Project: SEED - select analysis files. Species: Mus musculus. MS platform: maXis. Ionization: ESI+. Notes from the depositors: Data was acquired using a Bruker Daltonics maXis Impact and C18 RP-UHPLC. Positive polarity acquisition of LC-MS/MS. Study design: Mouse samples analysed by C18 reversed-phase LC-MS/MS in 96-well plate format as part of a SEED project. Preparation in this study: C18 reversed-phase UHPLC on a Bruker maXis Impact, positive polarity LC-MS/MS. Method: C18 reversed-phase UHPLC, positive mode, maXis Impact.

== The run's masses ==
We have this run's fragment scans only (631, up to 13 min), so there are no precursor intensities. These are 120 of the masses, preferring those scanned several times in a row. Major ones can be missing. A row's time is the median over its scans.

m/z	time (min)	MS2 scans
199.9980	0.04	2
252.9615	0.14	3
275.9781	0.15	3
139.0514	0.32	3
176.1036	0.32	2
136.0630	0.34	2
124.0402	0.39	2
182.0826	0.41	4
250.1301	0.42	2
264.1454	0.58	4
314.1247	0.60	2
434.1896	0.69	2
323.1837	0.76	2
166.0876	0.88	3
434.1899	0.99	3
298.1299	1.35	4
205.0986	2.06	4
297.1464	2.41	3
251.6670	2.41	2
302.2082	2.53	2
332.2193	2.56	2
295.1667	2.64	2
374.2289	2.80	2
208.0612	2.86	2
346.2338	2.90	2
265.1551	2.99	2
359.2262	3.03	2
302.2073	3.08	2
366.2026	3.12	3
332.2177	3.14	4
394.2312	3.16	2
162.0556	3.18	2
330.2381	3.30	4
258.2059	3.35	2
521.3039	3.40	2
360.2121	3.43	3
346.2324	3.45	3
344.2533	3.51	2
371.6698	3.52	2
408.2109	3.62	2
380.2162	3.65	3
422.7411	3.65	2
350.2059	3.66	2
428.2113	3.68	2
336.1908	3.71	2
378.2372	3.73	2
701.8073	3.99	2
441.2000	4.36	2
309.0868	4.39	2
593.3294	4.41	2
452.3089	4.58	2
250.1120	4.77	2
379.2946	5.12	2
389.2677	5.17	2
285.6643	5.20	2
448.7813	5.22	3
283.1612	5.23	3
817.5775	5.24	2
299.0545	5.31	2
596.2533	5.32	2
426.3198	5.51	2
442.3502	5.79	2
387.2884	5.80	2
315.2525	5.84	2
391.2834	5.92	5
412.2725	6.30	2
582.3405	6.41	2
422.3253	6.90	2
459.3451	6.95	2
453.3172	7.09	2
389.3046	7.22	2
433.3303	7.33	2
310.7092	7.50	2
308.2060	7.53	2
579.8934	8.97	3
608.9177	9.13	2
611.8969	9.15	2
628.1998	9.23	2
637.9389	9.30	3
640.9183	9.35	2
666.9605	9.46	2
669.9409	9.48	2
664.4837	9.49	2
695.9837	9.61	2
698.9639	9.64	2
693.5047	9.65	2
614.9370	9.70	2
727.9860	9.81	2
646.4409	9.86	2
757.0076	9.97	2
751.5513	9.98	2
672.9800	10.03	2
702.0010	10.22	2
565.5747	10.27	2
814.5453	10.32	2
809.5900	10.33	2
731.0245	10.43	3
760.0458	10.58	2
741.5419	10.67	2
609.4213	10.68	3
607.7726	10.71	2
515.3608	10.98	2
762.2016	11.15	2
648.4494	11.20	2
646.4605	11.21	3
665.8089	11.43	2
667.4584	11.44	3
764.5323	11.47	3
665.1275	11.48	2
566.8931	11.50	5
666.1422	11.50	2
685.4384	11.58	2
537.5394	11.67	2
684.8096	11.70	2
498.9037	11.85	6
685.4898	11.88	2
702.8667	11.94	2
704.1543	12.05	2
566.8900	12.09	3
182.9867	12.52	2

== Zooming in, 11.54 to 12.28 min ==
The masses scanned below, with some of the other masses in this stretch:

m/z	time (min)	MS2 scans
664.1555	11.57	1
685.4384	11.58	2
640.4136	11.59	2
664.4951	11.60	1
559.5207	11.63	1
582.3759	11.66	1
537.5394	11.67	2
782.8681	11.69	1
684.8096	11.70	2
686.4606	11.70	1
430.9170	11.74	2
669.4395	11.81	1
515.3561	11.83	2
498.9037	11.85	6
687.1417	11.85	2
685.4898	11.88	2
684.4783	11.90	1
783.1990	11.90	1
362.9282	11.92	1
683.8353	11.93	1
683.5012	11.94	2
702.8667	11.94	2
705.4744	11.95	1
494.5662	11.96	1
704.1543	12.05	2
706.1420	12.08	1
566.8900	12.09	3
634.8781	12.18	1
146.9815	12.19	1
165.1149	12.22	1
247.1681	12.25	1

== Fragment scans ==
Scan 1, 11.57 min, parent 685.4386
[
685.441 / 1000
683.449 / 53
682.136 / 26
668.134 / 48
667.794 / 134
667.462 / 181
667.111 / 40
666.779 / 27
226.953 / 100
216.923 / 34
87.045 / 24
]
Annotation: Best ion formula, uncertain: C42H63NaO4P+. Another ion of the same compound would help confirm this.

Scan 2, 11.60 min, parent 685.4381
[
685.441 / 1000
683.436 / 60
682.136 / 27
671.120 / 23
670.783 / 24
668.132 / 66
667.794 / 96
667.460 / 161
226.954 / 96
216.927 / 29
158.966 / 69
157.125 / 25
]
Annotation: Ion formula C42H63NaO4P+; adduct and structure open. Another ion of the same compound would help confirm this.

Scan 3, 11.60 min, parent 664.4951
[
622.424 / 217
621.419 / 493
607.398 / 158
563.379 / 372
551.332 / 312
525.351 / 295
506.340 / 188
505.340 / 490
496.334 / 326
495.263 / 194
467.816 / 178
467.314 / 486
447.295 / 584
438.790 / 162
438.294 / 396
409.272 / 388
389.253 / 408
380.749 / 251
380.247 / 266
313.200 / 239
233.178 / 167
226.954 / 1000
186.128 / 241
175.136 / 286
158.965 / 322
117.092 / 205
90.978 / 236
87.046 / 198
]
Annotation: By mass alone: 87.046 C4H7O2+. No formula scored well. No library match.

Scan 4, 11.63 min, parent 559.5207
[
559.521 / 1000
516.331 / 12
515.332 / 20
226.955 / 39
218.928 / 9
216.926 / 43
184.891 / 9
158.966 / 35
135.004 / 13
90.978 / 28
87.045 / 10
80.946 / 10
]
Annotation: Ion formula C34H68N2NaO2+; adduct and structure open. Another ion of the same compound would help confirm this.

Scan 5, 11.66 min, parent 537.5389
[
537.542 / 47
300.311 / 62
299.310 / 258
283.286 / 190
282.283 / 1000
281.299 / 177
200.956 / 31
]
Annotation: Ion formula C34H69N2O2+; adduct and structure open. This scan alone may not settle the call. Some main peaks are unassigned, so the spectrum may be mixed.

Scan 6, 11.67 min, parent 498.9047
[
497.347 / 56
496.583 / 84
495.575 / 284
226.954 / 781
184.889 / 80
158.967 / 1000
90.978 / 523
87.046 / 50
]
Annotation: Reads as salt cluster ion. Estimated probability 0.96.

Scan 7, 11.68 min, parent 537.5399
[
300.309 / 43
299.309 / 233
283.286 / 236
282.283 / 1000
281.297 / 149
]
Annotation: [M+H]+ of C34H68N2O2; a weak lead is N-[2-(hexadecanoylamino)ethyl]hexadecanamide, CCCCCCCCCCCCCCCC(=O)NCCNC(=O)CCCCCCCCCCCCCCC or something close to it. Estimated probability 0.55. Class: Fatty Acyls.
Fragment ions: 281.297 = C18H37N2+ | 282.283 = C18H36NO+

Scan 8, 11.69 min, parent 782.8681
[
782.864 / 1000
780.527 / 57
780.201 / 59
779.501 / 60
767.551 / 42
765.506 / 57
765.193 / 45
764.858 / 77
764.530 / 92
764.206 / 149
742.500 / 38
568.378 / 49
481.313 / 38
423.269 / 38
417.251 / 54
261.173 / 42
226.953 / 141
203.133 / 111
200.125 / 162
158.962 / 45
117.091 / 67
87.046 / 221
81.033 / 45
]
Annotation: Losses from the precursor: H2O to 764.858. By mass alone: 87.046 C4H7O2+. No formula scored well. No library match.

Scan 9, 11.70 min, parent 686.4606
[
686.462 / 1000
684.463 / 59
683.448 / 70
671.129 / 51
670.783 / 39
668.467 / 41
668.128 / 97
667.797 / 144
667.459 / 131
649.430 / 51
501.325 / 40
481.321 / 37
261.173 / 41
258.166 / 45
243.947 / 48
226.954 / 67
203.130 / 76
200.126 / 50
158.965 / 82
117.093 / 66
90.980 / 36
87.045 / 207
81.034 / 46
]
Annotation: By mass alone: 117.093 C6H13O2+, 87.045 C4H7O2+. No formula scored well. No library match.

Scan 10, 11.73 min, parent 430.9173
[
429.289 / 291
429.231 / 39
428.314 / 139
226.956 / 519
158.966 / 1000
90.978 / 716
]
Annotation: Reads as salt cluster ion. Estimated probability 0.84.

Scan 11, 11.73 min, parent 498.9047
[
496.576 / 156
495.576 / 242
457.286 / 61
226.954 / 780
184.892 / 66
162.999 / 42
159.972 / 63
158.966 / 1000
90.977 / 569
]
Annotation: Reads as salt cluster ion. Estimated probability 0.96.

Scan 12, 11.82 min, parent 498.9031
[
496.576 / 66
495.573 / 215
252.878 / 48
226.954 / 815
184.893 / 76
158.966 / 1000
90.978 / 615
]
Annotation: Reads as salt cluster ion. Estimated probability 0.96.

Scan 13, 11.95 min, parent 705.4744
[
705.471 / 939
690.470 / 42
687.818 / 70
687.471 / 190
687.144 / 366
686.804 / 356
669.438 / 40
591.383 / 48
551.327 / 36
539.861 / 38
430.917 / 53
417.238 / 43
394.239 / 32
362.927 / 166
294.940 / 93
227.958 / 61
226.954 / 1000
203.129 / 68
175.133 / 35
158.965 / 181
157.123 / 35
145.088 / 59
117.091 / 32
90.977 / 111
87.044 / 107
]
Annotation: Losses from the precursor: H2O to 687.471. By mass alone: 87.044 C4H7O2+. No formula scored well. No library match.

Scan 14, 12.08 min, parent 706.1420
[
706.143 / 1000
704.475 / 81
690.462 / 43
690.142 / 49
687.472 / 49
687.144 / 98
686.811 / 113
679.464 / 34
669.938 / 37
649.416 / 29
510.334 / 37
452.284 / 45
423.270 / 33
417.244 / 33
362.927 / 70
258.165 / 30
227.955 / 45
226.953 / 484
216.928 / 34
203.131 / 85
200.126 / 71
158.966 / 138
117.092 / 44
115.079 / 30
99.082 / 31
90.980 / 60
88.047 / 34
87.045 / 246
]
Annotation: Level 4: C26H29ClFN5O15 | [M+H]+.
Fragment ions: 87.045 = C4H7O2+ | 117.092 = C6H13O2+ | 706.143 = C26H30ClFN5O15+ precursor

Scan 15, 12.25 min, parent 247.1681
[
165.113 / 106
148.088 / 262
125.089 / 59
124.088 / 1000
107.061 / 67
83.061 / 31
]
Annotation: Best ion formula, uncertain: C12H19N6+. Estimated probability 0.74.
Fragment ions: 107.061 = C6H7N2+ | 124.088 = C6H10N3+ | 148.088 = C8H10N3+ (C4H9N3 lost) | 165.113 = C8H13N4+ (C4H6N2 lost)

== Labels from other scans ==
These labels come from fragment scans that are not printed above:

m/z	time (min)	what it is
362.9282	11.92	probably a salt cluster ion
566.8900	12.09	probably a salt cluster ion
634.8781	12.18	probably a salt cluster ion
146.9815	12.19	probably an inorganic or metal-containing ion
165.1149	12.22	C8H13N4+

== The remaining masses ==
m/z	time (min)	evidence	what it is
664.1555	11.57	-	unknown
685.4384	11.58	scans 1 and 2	tentatively C42H63NaO4P+
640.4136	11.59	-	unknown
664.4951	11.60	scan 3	unknown
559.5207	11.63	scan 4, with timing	probably [M+Na]+ of the molecule that gives 537.5394 (tentatively N-[2-(hexadecanoylamino)ethyl]hexadecanamide or an isomer), usually a lab contaminant
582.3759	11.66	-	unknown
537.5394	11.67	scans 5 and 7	tentatively N-[2-(hexadecanoylamino)ethyl]hexadecanamide or an isomer, C34H68N2O2 [M+H]+, usually a lab contaminant
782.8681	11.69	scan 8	unknown
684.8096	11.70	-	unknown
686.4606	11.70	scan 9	unknown
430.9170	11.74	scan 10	probably a salt cluster ion
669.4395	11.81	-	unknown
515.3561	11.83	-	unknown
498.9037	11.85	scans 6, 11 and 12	probably a salt cluster ion
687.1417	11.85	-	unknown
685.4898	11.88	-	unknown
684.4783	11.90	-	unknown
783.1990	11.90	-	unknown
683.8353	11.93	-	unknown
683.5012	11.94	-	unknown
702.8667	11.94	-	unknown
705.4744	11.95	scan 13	unknown
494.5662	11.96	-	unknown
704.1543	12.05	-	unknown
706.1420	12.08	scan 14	probably C26H29ClFN5O15 [M+H]+
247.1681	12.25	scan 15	tentatively C12H19N6+

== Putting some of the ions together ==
- At 11.67 min, 2 masses probably come from one molecule, tentatively N-[2-(hexadecanoylamino)ethyl]hexadecanamide or an isomer (C34H68N2O2), usually a lab contaminant: 537.5394 [M+H]+ and 559.5207 [M+Na]+.